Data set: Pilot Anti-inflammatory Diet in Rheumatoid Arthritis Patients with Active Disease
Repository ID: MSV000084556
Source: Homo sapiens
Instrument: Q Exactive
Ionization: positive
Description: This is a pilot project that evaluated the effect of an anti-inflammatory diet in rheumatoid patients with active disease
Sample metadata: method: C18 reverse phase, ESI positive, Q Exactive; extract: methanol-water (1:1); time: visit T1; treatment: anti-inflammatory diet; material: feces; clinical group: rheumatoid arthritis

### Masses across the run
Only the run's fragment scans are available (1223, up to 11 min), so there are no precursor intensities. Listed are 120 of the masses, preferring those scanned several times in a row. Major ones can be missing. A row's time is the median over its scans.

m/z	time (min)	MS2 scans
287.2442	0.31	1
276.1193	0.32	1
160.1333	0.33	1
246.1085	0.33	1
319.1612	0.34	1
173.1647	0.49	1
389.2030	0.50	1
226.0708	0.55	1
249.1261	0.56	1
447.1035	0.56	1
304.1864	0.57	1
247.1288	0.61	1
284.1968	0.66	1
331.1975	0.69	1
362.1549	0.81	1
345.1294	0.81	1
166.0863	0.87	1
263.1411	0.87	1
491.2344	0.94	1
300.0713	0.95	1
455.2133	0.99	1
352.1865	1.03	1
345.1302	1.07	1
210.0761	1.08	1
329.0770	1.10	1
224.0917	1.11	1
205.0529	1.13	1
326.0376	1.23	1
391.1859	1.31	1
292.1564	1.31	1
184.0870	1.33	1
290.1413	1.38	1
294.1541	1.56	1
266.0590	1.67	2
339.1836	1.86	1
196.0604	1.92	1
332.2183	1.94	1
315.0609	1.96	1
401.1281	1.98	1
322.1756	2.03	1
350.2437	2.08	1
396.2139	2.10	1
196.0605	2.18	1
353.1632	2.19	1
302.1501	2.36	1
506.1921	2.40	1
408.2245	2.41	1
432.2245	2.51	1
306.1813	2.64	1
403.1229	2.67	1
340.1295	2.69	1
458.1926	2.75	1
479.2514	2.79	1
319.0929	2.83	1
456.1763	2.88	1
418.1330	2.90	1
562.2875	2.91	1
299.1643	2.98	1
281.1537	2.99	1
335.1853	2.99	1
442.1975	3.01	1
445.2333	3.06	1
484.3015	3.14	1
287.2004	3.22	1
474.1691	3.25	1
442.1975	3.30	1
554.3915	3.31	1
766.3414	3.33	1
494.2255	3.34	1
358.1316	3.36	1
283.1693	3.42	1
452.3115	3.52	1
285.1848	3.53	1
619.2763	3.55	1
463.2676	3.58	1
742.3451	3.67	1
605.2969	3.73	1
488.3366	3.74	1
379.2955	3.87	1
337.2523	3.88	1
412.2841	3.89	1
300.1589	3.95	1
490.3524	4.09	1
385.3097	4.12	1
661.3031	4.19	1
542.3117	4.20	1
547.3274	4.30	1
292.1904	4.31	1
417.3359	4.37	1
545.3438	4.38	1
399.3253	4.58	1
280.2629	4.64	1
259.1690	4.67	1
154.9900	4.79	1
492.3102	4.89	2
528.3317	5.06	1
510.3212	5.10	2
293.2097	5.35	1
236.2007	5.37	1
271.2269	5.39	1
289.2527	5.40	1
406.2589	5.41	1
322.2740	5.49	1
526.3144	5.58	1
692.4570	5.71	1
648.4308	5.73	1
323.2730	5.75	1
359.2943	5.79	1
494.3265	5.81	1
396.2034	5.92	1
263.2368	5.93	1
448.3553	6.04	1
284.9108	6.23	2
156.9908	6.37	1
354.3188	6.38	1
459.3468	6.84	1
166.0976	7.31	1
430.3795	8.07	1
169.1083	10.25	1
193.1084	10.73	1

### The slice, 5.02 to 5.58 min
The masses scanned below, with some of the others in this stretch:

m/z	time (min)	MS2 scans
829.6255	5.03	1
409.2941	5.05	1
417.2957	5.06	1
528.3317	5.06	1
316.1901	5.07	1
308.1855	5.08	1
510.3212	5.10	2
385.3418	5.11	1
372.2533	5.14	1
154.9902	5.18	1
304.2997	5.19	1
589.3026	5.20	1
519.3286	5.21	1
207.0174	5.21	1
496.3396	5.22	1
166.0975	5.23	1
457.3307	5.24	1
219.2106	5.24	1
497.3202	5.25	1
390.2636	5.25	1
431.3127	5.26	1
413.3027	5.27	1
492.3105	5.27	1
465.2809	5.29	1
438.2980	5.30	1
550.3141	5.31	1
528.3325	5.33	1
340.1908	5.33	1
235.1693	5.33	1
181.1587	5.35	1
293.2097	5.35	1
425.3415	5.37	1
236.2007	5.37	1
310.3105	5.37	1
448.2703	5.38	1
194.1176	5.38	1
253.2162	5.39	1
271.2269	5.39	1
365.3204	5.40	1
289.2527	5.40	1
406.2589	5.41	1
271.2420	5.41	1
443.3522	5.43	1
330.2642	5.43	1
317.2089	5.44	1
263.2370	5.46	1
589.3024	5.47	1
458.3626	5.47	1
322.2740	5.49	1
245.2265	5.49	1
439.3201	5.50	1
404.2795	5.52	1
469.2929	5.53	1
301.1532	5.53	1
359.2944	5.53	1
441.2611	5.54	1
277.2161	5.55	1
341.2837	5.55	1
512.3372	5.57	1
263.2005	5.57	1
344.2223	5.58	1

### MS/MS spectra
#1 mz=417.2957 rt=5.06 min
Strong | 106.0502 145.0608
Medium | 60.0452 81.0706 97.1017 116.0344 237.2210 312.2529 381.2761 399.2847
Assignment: Likely formula C21H40N2O6 ([M+H]+, ion C21H41N2O6+). Confidence 0.97. Class: Carboxylic acids and derivatives.
Chance of each structure for C21H40N2O6 [M+H]+: CCCCCCCCCCCCCC(O)CC(=O)NCC(=O)NC(CO)C(=O)O (in silico): 0.15 | CC(C)CCCCCCCCCCC(O)CC(=O)NCC(=O)NC(CO)C(=O)O (in silico): 0.06 | other: 0.79
Peaks: 60.0452 = C2H6NO+ | 81.0706 = C6H9+ | 97.1017 = C7H13+ | 106.0502 = C3H8NO3+ | 116.0344 = C4H6NO3+ | 145.0608 = C5H9N2O3+ | 237.2210 = C16H29O+ (C5H12N2O5 lost) | 312.2529 = C18H34NO3+ (C3H7NO3 lost) | 381.2761 = C21H37N2O4+ (2 H2O lost) | 399.2847 = C21H39N2O5+ (H2O lost)

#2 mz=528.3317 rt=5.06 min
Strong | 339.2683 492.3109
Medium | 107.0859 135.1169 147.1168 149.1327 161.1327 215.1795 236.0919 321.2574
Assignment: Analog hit: Tyr-DCA | CC(CCC(=O)NC(Cc1ccc(O)cc1)C(=O)O)C1CCC2C3CCC4CC(O)CCC4(C)C3CC(O)C12C | [M+H]+ | delta -28.0313 | -C2H4. 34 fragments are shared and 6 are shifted. That gives C31H45NO6 ([M+H]+). The formula is firmer than the structure.
Peaks: 107.0859 = C8H11+ | 135.1169 = C10H15+ | 147.1168 = C11H15+ | 149.1327 = C11H17+ | 161.1327 = C12H17+ | 215.1795 = C16H23+ | 236.0919 = C12H14NO4+ | 321.2574 = C24H33+ | 339.2683 = C24H35O+ (C7H11NO5 lost) | 492.3109 = C31H42NO4+ (2 H2O lost)

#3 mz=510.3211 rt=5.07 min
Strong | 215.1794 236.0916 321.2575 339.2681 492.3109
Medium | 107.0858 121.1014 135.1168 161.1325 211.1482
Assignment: Appears at about the same time as scan 2, and the two masses fit one molecule, C31H45NO6, as [M+H]+ there and [M+H-H2O]+ here. That would make the ion C31H44NO5+.
Peaks: 107.0858 = C8H11+ | 121.1014 = C9H13+ | 135.1168 = C10H15+ | 161.1325 = C12H17+ | 211.1482 = C16H19+ | 215.1794 = C16H23+ | 236.0916 = C12H14NO4+ | 321.2575 = C24H33+ (C7H11NO5 lost) | 339.2681 = C24H35O+ (C7H9NO4 lost) | 492.3109 = C31H42NO4+ (H2O lost)

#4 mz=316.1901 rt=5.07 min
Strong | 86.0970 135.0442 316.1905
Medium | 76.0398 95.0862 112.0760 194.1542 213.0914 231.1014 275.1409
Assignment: Likely piperettine, O=C(CCCCC=Cc1ccc2c(c1)OCO2)N1CCCCC1 (C19H25NO3, [M+H]+). Confidence 0.76. Class: Benzodioxoles.
Chance of each structure for C19H25NO3 [M+H]+: piperettine, O=C(CCCCC=Cc1ccc2c(c1)OCO2)N1CCCCC1: 0.76 | other: 0.24
Peaks: 76.0398 = C2H6NO2+ | 86.0970 = C5H12N+ (*N1CCCCC1) | 95.0862 = C7H11+ | 112.0760 = C6H10NO+ (*C(=O)N1CCCCC1) | 135.0442 = C8H7O2+ (C11H19NO lost) | 194.1542 = C12H20NO+ (*C=CCCCCC(=O)N1CCCCC1) | 213.0914 = C14H13O2+ (C5H13NO lost) | 231.1014 = C14H15O3+ (*C(=O)CCCCC=Cc1ccc2c(c1)OCO2) | 316.1905 = C19H26NO3+ precursor

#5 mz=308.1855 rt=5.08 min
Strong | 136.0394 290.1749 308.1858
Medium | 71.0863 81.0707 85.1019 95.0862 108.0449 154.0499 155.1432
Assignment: Tentatively 5-(decanoylamino)-2-hydroxybenzoic acid, CCCCCCCCCC(=O)Nc1ccc(O)c(C(=O)O)c1 (C17H25NO4, [M+H]+). Confidence 0.69. Class: Benzene and substituted derivatives.
Chance of each structure for C17H25NO4 [M+H]+: 5-(decanoylamino)-2-hydroxybenzoic acid, CCCCCCCCCC(=O)Nc1ccc(O)c(C(=O)O)c1: 0.69 | other: 0.31
Peaks: 71.0863 = C5H11+ | 81.0707 = C6H9+ | 85.1019 = C6H13+ | 95.0862 = C7H11+ | 108.0449 = C6H6NO+ | 136.0394 = C7H6NO2+ (C10H20O2 lost) | 154.0499 = C7H8NO3+ (C10H18O lost) | 155.1432 = C10H19O+ (C7H7NO3 lost) | 290.1749 = C17H24NO3+ (H2O lost) | 308.1858 = C17H26NO4+ precursor

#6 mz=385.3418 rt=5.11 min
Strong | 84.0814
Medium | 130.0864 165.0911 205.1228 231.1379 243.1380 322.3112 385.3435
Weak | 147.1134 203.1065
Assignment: Likely formula C22H44N2O3 ([M+H]+, ion C22H45N2O3+). Confidence 0.93. Class: Carboxylic acids and derivatives.
Chance of each structure for C22H44N2O3 [M+H]+: 2-amino-6-(hexadecanoylamino)hexanoic acid, CCCCCCCCCCCCCCCC(=O)NCCCCC(N)C(=O)O: 0.18 | Lys-C16:0, CCCCCCCCCCCCCCCC(=O)NC(CCCCN)C(=O)O: 0.12 | other: 0.70
Peaks: 84.0814 = C5H10N+ | 130.0864 = C6H12NO2+ | 147.1134 = C6H15N2O2+ | 165.0911 = C10H13O2+ | 205.1228 = C13H17O2+ | 322.3112 = C21H40NO+ (CH5NO2 lost) | 385.3435 = C22H45N2O3+ precursor

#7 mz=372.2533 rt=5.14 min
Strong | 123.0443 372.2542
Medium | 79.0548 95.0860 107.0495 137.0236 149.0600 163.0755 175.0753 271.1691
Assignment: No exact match. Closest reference: guineensine, CC(C)CNC(=O)C=CC=CCCCCCCC=Cc1ccc2c(c1)OCO2 ([M+H]+ 384.2533), shifted by -12.0000 (-C). (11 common, 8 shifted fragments) That gives C23H33NO3 ([M+H]+). The formula is firmer than the structure.
Peaks: 79.0548 = C6H7+ | 95.0860 = C7H11+ | 107.0495 = C7H7O+ | 123.0443 = C7H7O2+ | 149.0600 = C9H9O2+ | 163.0755 = C10H11O2+ | 175.0753 = C11H11O2+ (C12H23NO lost) | 271.1691 = C18H23O2+ (C5H11NO lost) | 372.2542 = C23H34NO3+ precursor

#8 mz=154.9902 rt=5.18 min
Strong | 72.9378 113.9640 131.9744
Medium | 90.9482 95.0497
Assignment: Likely inorganic or metal-containing ion. Confidence 0.80.

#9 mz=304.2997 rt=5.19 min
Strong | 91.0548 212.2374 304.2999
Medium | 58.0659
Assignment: Benzododecinium, CCCCCCCCCCCC[N+](C)(C)Cc1ccccc1 or a close isomer (C21H38N, [M]+). Confidence 0.97. Class: Benzene and substituted derivatives.
Peaks: 58.0659 = C3H8N+ | 91.0548 = C7H7+ | 212.2374 = C14H30N+ (C7H8 lost) | 304.2999 = C21H38N+ precursor

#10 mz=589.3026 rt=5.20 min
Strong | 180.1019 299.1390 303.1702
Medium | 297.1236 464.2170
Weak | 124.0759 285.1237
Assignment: Tentatively C=CC1=C(C)C(Cc2[nH]c(Cc3[nH]c(C=C4NC(=O)C(C)=C4CC)c(C)c3CCC(=O)O)c(CCC(=O)O)c2C)NC1=O or a related isomer (C33H40N4O6, [M+H]+). Confidence 0.51. Class: Tetrapyrroles and derivatives.
Peaks: 180.1019 = C10H14NO2+ | 297.1236 = C17H17N2O3+ | 299.1390 = C17H19N2O3+ | 303.1702 = C17H23N2O3+ | 464.2170 = C26H30N3O5+ (C7H11NO lost)

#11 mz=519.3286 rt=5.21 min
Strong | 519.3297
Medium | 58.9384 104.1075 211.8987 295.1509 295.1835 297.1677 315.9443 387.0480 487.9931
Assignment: Best ion formula, uncertain: C28H48NaO7+. A better scan would help confirm this.

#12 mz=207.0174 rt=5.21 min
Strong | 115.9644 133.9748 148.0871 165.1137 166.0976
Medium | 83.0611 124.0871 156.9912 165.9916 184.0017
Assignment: Small ions: 83.0611 C4H7N2+. No formula scored well. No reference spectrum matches.

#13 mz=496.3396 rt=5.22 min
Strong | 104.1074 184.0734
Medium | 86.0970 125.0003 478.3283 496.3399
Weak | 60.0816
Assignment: Fragments are those of a lysophosphatidylcholine. Mass fits LPC 16:0, C24H50NO7P, as [M+H]+.
Peaks: 60.0816 = C3H10N+ | 86.0970 = C5H12N+ | 104.1074 = C5H14NO+ | 125.0003 = C2H6O4P+ | 184.0734 = C5H15NO4P+ | 478.3283 = C24H49NO6P+ (H2O lost) | 496.3399 = C24H51NO7P+ precursor

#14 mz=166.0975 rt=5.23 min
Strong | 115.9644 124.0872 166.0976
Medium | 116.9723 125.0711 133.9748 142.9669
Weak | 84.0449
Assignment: Likely formula C8H11N3O ([M+H]+, ion C8H12N3O+). A better scan would help confirm this. Confidence 0.88.
Peaks: 84.0449 = C4H6NO+ (C4H6N2 lost) | 124.0872 = C6H10N3+ (C2H2O lost) | 125.0711 = C6H9N2O+ (C2H3N lost) | 166.0976 = C8H12N3O+ precursor

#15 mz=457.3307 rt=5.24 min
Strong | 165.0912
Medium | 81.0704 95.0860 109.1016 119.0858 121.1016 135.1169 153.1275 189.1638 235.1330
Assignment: Best ion formula, uncertain: C29H45O4+. Confidence 0.82. Class: Prenol lipids.
Peaks: 81.0704 = C6H9+ | 95.0860 = C7H11+ | 109.1016 = C8H13+ | 119.0858 = C9H11+ | 121.1016 = C9H13+ | 135.1169 = C10H15+ | 153.1275 = C10H17O+ | 165.0912 = C10H13O2+ | 189.1638 = C14H21+ | 235.1330 = C14H19O3+

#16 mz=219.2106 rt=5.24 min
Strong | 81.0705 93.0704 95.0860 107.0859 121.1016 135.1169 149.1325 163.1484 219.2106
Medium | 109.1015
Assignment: Ion formula C16H27+; adduct and structure open. Confidence 1.00.
Peaks: 81.0705 = C6H9+ (C10H18 lost) | 93.0704 = C7H9+ (C9H18 lost) | 95.0860 = C7H11+ (C9H16 lost) | 107.0859 = C8H11+ (C8H16 lost) | 109.1015 = C8H13+ (C8H14 lost) | 121.1016 = C9H13+ (C7H14 lost) | 135.1169 = C10H15+ (C6H12 lost) | 149.1325 = C11H17+ (C5H10 lost) | 163.1484 = C12H19+ (C4H8 lost) | 219.2106 = C16H27+ precursor

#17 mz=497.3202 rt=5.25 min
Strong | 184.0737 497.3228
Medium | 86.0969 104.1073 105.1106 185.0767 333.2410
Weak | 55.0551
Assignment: Small ions: 104.1073 C5H14NO+, 86.0969 C5H12N+. No formula scored well. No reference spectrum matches.

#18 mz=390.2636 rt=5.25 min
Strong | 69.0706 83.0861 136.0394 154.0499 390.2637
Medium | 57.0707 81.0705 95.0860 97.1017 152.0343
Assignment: Likely formula C23H35NO4 ([M+H]+, ion C23H36NO4+). Confidence 0.92. Class: Benzene and substituted derivatives.
Peaks: 57.0707 = C4H9+ | 69.0706 = C5H9+ | 81.0705 = C6H9+ | 83.0861 = C6H11+ | 95.0860 = C7H11+ | 97.1017 = C7H13+ | 136.0394 = C7H6NO2+ | 152.0343 = C7H6NO3+ | 154.0499 = C7H8NO3+ | 390.2637 = C23H36NO4+ precursor

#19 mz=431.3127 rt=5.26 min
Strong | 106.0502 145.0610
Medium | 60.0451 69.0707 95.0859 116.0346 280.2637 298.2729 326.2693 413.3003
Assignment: Likely formula C22H42N2O6 ([M+H]+, ion C22H43N2O6+). Confidence 0.98. Class: Carboxylic acids and derivatives.
Peaks: 60.0451 = C2H6NO+ | 69.0707 = C5H9+ | 95.0859 = C7H11+ | 106.0502 = C3H8NO3+ | 116.0346 = C4H6NO3+ | 145.0610 = C5H9N2O3+ | 280.2637 = C18H34NO+ (C4H9NO5 lost) | 326.2693 = C19H36NO3+ (C3H7NO3 lost) | 413.3003 = C22H41N2O5+ (H2O lost)

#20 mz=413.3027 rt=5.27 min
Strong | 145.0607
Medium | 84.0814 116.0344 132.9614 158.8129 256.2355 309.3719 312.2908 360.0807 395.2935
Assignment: Elutes with scan 19, and together they fit one molecule, C22H42N2O6, as [M+H]+ there and [M+H-H2O]+ here. So this ion is probably C22H41N2O5+.
Peaks: 84.0814 = C5H10N+ | 116.0344 = C4H6NO3+ | 145.0607 = C5H9N2O3+ | 312.2908 = C19H38NO2+ (C3H3NO3 lost)

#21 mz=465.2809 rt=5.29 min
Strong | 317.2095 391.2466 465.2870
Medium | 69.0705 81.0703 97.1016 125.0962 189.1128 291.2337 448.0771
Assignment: Small ions: 125.0962 C8H13O+, 97.1016 C7H13+, 81.0703 C6H9+, 69.0705 C5H9+. No formula scored well. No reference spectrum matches.

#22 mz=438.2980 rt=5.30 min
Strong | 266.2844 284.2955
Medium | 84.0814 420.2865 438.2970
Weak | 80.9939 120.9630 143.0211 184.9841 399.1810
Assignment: C21H44NO6P, [M+H]+: LPE O-16:1 or an isomer (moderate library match). Belongs to ether lysophosphatidylethanolamine.
Peaks: 84.0814 = C5H10N+ | 266.2844 = C18H36N+ (C3H9O6P lost) | 284.2955 = C18H38NO+ (C3H7O5P lost) | 420.2865 = C21H43NO5P+ (H2O lost) | 438.2970 = C21H45NO6P+ precursor

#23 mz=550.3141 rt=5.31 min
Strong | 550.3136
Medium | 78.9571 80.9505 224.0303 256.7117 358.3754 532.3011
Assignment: Best ion formula, uncertain: C31H45NNaO6+. Another ion of the same compound would help confirm this.

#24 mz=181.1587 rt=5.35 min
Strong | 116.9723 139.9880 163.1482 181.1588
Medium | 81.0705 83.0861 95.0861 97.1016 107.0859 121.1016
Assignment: Ion formula C12H21O+; adduct and structure open. Some main peaks are unassigned, so the spectrum may be mixed.

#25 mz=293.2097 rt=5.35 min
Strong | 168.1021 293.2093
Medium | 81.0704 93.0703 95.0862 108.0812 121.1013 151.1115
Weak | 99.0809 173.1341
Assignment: Small ions: 121.1013 C9H13+, 99.0809 C6H11O+, 95.0862 C7H11+, 93.0703 C7H9+, 81.0704 C6H9+. No formula scored well. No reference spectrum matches.

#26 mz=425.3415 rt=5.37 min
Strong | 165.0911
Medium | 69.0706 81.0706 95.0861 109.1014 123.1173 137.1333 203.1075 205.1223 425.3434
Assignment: Tentatively alpha-Tocotrienol, CC(C)=CCCC(C)=CCCC(C)=CCCC1(C)CCc2c(C)c(O)c(C)c(C)c2O1 (C29H44O2, [M+H]+). Confidence 0.66. Class: Prenol lipids.
Chance of each structure for C29H44O2 [M+H]+: alpha-Tocotrienol, CC(C)=CCCC(C)=CCCC(C)=CCCC1(C)CCc2c(C)c(O)c(C)c(C)c2O1: 0.66 | C=CC(=C(C)CCC=C(C)CCCC(C)C)C1(C)CCc2c(C)c(O)c(C)c(C)c2O1: 0.03 | other: 0.31
Peaks: 69.0706 = C5H9+ | 81.0706 = C6H9+ | 95.0861 = C7H11+ | 109.1014 = C8H13+ | 123.1173 = C9H15+ | 137.1333 = C10H17+ | 165.0911 = C10H13O2+ | 203.1075 = C13H15O2+ | 205.1223 = C13H17O2+ | 425.3434 = C29H45O2+ precursor

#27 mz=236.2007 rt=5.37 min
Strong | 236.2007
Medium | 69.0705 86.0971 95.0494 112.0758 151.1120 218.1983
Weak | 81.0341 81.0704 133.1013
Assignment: Likely the lipid FA 10:2 amide of piperidine (C15H25NO, [M+H]+). Confidence 0.78.
Peaks: 69.0705 = C5H9+ (C10H17NO lost) | 81.0341 = C5H5O+ (C10H21N lost) | 81.0704 = C6H9+ (C9H17NO lost) | 86.0971 = C5H12N+ (C10H14O lost) | 95.0494 = C6H7O+ (C9H19N lost) | 112.0758 = C6H10NO+ (C9H16 lost) | 133.1013 = C10H13+ (C5H13NO lost) | 151.1120 = C10H15O+ (C5H11N lost) | 236.2007 = C15H26NO+ precursor

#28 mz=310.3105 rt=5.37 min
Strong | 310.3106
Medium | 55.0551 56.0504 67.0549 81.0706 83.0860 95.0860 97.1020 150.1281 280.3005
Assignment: Ion formula C20H40NO+; adduct and structure open. Confidence 1.00.
Peaks: 55.0551 = C4H7+ | 56.0504 = C3H6N+ | 67.0549 = C5H7+ | 81.0706 = C6H9+ | 83.0860 = C6H11+ | 95.0860 = C7H11+ | 97.1020 = C7H13+ | 150.1281 = C10H16N+ | 280.3005 = C19H38N+ (CH2O lost) | 310.3106 = C20H40NO+ precursor

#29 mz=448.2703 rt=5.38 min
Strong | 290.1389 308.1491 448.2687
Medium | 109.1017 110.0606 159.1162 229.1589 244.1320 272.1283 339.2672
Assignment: Formula candidates: C25H38NO6+, score 0.64. Top candidate: [M+H]+ of C25H37NO6. Assuming C25H38NO6+: fragment formulas: 308.1491 C16H22NO5+, 290.1389 C16H20NO4+, 272.1283 C16H18NO3+, 229.1589 C16H21O+, 159.1162 C12H15+, 110.0606 C6H8NO+, 109.1017 C8H13+. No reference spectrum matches.

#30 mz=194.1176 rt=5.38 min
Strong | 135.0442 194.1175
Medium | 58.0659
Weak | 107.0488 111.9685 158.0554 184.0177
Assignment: Tentatively (4-carboxyphenyl)methyl-trimethylazanium, C[N+](C)(C)Cc1ccc(C(=O)O)cc1 (C11H16NO2, [M]+). Confidence 0.58.
Chance of each structure for C11H16NO2 [M]+: (4-carboxyphenyl)methyl-trimethylazanium, C[N+](C)(C)Cc1ccc(C(=O)O)cc1: 0.58 | (3-carboxyphenyl)methyl-trimethylazanium, C[N+](C)(C)Cc1cccc(C(=O)O)c1: 0.06 | other: 0.36
Peaks: 58.0659 = C3H8N+ (C8H8O2 lost) | 107.0488 = C7H7O+ (C4H9NO lost) | 135.0442 = C8H7O2+ (C3H9N lost) | 194.1175 = C11H16NO2+ precursor

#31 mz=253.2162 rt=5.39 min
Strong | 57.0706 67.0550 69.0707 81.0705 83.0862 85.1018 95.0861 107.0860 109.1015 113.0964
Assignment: Tentatively 10-keto palmitic acid, CCCCCCC(=O)CCCCCCCCC(=O)O (C16H30O3, [M+H-H2O]+). Confidence 0.58. Class: Fatty Acyls.
Chance of each structure for C16H30O3 [M+H-H2O]+: 10-keto palmitic acid, CCCCCCC(=O)CCCCCCCCC(=O)O: 0.58 | other: 0.42
Peaks: 57.0706 = C4H9+ (C12H20O2 lost) | 67.0550 = C5H7+ (C11H22O2 lost) | 69.0707 = C5H9+ (C11H20O2 lost) | 81.0705 = C6H9+ (C10H20O2 lost) | 83.0862 = C6H11+ (C10H18O2 lost) | 85.1018 = C6H13+ (C10H16O2 lost) | 95.0861 = C7H11+ (C9H18O2 lost) | 107.0860 = C8H11+ (C8H18O2 lost) | 109.1015 = C8H13+ (C8H16O2 lost) | 113.0964 = C7H13O+ (C9H16O lost)

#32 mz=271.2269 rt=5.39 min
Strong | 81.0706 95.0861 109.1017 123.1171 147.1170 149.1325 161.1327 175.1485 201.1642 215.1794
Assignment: Ion formula C16H31O3+; adduct and structure open. Confidence 0.98.
Peaks: 81.0706 = C6H9+ (C10H22O3 lost) | 95.0861 = C7H11+ (C9H20O3 lost) | 109.1017 = C8H13+ (C8H18O3 lost) | 123.1171 = C9H15+ (C7H16O3 lost) | 147.1170 = C11H15+ | 149.1325 = C11H17+ | 175.1485 = C13H19+ | 201.1642 = C15H21+

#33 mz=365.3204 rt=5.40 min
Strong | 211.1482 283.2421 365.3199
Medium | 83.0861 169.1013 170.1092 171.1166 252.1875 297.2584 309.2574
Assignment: Best ion formula, uncertain: C27H41+. Confidence 0.75.
Chance of each structure: Cc1cc2c(c3c1C(C(C)CCCC(C)C)CC3)CCC1CC(O)CCC21C as [M+H-H2O]+: 0.09 | Cc1c2c(cc3c1CCC1(C)C3CCC1C(C)CCCC(C)C)C=CCC2 as [M+H]+: 0.05 | other: 0.86
Peaks: 83.0861 = C6H11+ | 169.1013 = C13H13+ (C14H28 lost) | 170.1092 = C13H14+• | 171.1166 = C13H15+ (C14H26 lost) | 211.1482 = C16H19+ (C11H22 lost) | 252.1875 = C19H24+• | 283.2421 = C21H31+ (C6H10 lost) | 297.2584 = C22H33+ (C5H8 lost) | 309.2574 = C23H33+ (C4H8 lost) | 365.3199 = C27H41+ precursor

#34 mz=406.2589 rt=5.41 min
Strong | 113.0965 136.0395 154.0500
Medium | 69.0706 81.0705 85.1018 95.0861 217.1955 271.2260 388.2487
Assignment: Likely formula C23H35NO5 ([M+H]+, ion C23H36NO5+). Confidence 0.82. Class: Benzene and substituted derivatives.
Peaks: 69.0706 = C5H9+ | 81.0705 = C6H9+ | 85.1018 = C6H13+ | 95.0861 = C7H11+ | 113.0965 = C7H13O+ | 136.0395 = C7H6NO2+ | 154.0500 = C7H8NO3+ | 217.1955 = C16H25+ (C7H11NO5 lost) | 388.2487 = C23H34NO4+ (H2O lost)

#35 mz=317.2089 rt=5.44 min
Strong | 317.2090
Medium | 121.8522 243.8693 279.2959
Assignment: Best ion formula, uncertain: C18H30NaO3+. A better scan would help confirm this.

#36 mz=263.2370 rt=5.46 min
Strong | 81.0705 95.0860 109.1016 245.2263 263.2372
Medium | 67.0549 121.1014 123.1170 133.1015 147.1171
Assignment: Ion formula C18H31O+; adduct and structure open. Confidence 1.00. Class: Fatty Acyls.
Peaks: 67.0549 = C5H7+ (C13H24O lost) | 81.0705 = C6H9+ (C12H22O lost) | 95.0860 = C7H11+ (C11H20O lost) | 109.1016 = C8H13+ (C10H18O lost) | 121.1014 = C9H13+ (C9H18O lost) | 123.1170 = C9H15+ (C9H16O lost) | 133.1015 = C10H13+ (C8H18O lost) | 147.1171 = C11H15+ (C7H16O lost) | 245.2263 = C18H29+ (H2O lost) | 263.2372 = C18H31O+ precursor

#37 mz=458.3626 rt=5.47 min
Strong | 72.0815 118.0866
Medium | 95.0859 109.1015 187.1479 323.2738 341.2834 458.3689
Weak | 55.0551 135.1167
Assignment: [M+H-H2O]+ of C29H49NO4; probably valinolithocholic acid, CC(C)C(NC(=O)CCC(C)C1CCC2C3CCC4CC(O)CCC4(C)C3CCC12C)C(=O)O or a near isomer. Confidence 0.76. Class: Steroids and steroid derivatives.
Chance of each structure for C29H49NO4 [M+H-H2O]+: valinolithocholic acid, CC(C)C(NC(=O)CCC(C)C1CCC2C3CCC4CC(O)CCC4(C)C3CCC12C)C(=O)O: 0.29 | other: 0.71
Peaks: 55.0551 = C4H7+ | 72.0815 = C4H10N+ | 95.0859 = C7H11+ | 109.1015 = C8H13+ | 118.0866 = C5H12NO2+ | 135.1167 = C10H15+ | 187.1479 = C14H19+ | 323.2738 = C24H35+ (C5H13NO3 lost) | 341.2834 = C24H37O+ (C5H11NO2 lost) | 458.3689 = C29H48NO3+ precursor

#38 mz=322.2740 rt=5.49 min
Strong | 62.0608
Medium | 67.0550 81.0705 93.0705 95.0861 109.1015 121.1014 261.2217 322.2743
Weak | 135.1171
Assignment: Tentatively the lipid NAE 18:3 (C20H35NO2, [M+H]+). Confidence 0.98.
Peaks: 62.0608 = C2H8NO+ | 67.0550 = C5H7+ | 81.0705 = C6H9+ | 93.0705 = C7H9+ | 95.0861 = C7H11+ | 109.1015 = C8H13+ | 121.1014 = C9H13+ | 261.2217 = C18H29O+ (C2H7NO lost) | 322.2743 = C20H36NO2+ precursor

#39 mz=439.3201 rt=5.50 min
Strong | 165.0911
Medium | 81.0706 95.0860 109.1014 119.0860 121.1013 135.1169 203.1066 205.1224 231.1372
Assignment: Ion formula C29H43O3+; adduct and structure open. Confidence 1.00. Class: Prenol lipids.
Peaks: 81.0706 = C6H9+ | 95.0860 = C7H11+ | 109.1014 = C8H13+ | 119.0860 = C9H11+ | 121.1013 = C9H13+ | 135.1169 = C10H15+ | 165.0911 = C10H13O2+ | 203.1066 = C13H15O2+ | 205.1224 = C13H17O2+

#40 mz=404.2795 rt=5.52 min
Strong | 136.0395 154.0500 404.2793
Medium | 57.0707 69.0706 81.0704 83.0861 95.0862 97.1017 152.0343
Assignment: Ion formula C24H38NO4+; adduct and structure open. Confidence 0.99.
Peaks: 57.0707 = C4H9+ | 69.0706 = C5H9+ | 81.0704 = C6H9+ | 83.0861 = C6H11+ | 95.0862 = C7H11+ | 97.1017 = C7H13+ | 136.0395 = C7H6NO2+ | 152.0343 = C7H6NO3+ | 154.0500 = C7H8NO3+ | 404.2793 = C24H38NO4+ precursor

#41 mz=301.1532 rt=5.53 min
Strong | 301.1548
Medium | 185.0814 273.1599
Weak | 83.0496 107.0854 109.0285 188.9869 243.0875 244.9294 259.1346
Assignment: Mass differences fit CO to 273.1599. Small ions: 109.0285 C6H5O2+, 107.0854 C8H11+, 83.0496 C5H7O+. No formula scored well. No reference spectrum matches.

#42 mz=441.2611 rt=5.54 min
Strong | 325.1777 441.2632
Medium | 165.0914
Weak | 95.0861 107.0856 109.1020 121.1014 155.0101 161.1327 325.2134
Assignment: Likely Simvastatin, CCC(C)(C)C(=O)OC1CC(C)C=C2C=CC(C)C(CCC3CC(O)CC(=O)O3)C21 (C25H38O5, [M+Na]+). Confidence 0.73. Class: Lactones.
Chance of each structure for C25H38O5 [M+Na]+: Simvastatin, CCC(C)(C)C(=O)OC1CC(C)C=C2C=CC(C)C(CCC3CC(O)CC(=O)O3)C21: 0.73 | CCC(CC)C(=O)OC1CC(C)C=C2C=CC(C)C(CCC3CC(O)CC(=O)O3)C21: 0.05 | other: 0.22
Peaks: 95.0861 = C7H11+ | 107.0856 = C8H11+ | 109.1020 = C8H13+ | 121.1014 = C9H13+ | 161.1327 = C12H17+ | 165.0914 = C10H13O2+ | 325.1777 = C19H26NaO3+ (C6H12O2 lost) | 325.2134 = C20H30NaO2+ (C5H8O3 lost) | 441.2632 = C25H38NaO5+ precursor

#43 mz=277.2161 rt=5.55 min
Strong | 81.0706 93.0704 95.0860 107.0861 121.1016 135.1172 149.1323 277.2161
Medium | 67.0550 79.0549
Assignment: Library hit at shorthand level: FA 18:3;O | C18H30O3 | [M+H-H2O]+. The places of the oxygens and of any double bond are not determined. Compound class: fatty acid.
Peaks: 67.0550 = C5H7+ | 79.0549 = C6H7+ (C12H22O2 lost) | 81.0706 = C6H9+ (C12H20O2 lost) | 93.0704 = C7H9+ (C11H20O2 lost) | 95.0860 = C7H11+ (C11H18O2 lost) | 107.0861 = C8H11+ (C10H18O2 lost) | 121.1016 = C9H13+ (C9H16O2 lost) | 135.1172 = C10H15+ (C8H14O2 lost) | 149.1323 = C11H17+ (C7H12O2 lost) | 277.2161 = C18H29O2+ precursor

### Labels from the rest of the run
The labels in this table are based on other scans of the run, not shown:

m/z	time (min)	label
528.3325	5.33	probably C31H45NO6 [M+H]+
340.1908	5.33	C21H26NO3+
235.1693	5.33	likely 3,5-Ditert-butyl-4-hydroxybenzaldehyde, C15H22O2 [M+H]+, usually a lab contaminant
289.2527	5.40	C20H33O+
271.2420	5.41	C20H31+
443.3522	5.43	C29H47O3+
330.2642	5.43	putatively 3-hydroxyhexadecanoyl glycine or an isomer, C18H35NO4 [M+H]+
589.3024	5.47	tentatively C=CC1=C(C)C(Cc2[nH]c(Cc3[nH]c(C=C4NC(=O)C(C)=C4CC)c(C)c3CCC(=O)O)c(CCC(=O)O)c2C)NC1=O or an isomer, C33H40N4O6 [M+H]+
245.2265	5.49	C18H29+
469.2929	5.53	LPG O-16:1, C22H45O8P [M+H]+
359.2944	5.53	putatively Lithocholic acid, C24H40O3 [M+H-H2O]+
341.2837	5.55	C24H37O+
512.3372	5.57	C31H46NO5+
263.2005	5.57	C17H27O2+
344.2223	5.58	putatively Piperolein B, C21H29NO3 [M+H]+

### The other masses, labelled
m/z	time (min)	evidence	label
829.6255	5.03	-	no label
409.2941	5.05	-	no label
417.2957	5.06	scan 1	probably C21H40N2O6 [M+H]+
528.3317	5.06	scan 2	probably C31H45NO6 [M+H]+
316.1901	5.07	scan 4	likely piperettine, C19H25NO3 [M+H]+
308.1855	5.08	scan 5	tentatively 5-(decanoylamino)-2-hydroxybenzoic acid, C17H25NO4 [M+H]+
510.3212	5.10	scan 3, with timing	probably [M+H-H2O]+ of the molecule that gives 528.3317 (C31H45NO6)
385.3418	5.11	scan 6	probably C22H44N2O3 [M+H]+
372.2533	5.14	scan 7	probably C23H33NO3 [M+H]+
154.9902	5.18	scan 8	probably an inorganic or metal-containing ion
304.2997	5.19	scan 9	Benzododecinium or an isomer, C21H38N [M]+, usually a lab contaminant
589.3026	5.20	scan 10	tentatively C=CC1=C(C)C(Cc2[nH]c(Cc3[nH]c(C=C4NC(=O)C(C)=C4CC)c(C)c3CCC(=O)O)c(CCC(=O)O)c2C)NC1=O or an isomer, C33H40N4O6 [M+H]+
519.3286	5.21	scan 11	tentatively C28H48NaO7+
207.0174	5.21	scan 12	no label
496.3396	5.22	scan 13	LPC 16:0, C24H50NO7P [M+H]+
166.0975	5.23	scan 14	probably C8H11N3O [M+H]+
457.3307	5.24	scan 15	tentatively C29H45O4+
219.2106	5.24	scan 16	C16H27+
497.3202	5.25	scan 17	no label
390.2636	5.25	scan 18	probably C23H35NO4 [M+H]+
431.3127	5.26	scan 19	probably C22H42N2O6 [M+H]+
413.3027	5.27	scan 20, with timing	probably [M+H-H2O]+ of the molecule that gives 431.3127 (C22H42N2O6)
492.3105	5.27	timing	probably [M+H-2H2O]+ of the molecule that gives 528.3325 (C31H45NO6)
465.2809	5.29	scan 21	no label
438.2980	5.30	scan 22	tentatively LPE O-16:1 or an isomer, C21H44NO6P [M+H]+
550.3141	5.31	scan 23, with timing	probably [M+Na]+ of the molecule that gives 528.3325 (C31H45NO6)
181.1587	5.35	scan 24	probably C12H21O+ (the spectrum may be mixed)
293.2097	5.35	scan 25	no label
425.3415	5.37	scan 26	tentatively alpha-Tocotrienol, C29H44O2 [M+H]+
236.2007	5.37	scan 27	likely FA 10:2 amide of piperidine, C15H25NO [M+H]+
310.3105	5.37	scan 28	C20H40NO+
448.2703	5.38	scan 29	no label
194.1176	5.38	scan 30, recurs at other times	tentatively (4-carboxyphenyl)methyl-trimethylazanium, C11H16NO2 [M]+, usually a lab contaminant (perhaps background, or a peak's tail)
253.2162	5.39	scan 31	tentatively 10-keto palmitic acid, C16H30O3 [M+H-H2O]+
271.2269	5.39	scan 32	C16H31O3+
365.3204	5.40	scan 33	tentatively C27H41+
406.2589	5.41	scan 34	probably C23H35NO5 [M+H]+
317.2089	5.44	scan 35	tentatively C18H30NaO3+
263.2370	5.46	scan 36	C18H31O+
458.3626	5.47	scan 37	likely valinolithocholic acid or an isomer, C29H49NO4 [M+H-H2O]+
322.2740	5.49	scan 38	tentatively NAE 18:3, C20H35NO2 [M+H]+
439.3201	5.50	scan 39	C29H43O3+
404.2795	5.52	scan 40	C24H38NO4+
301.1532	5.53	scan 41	no label
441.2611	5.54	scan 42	likely Simvastatin, C25H38O5 [M+Na]+
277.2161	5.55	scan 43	putatively FA 18:3;O, C18H30O3 [M+H-H2O]+

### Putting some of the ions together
- At 5.06 min, 2 masses probably come from one molecule, C31H45NO6: 528.3317 [M+H]+ and 510.3212 [M+H-H2O]+.
- At 5.26 min, 2 masses probably come from one molecule, C22H42N2O6: 431.3127 [M+H]+ and 413.3027 [M+H-H2O]+.
- At 5.33 min, 3 masses probably come from one molecule, C31H45NO6: 528.3325 [M+H]+, 550.3141 [M+Na]+ and 492.3105 [M+H-2H2O]+.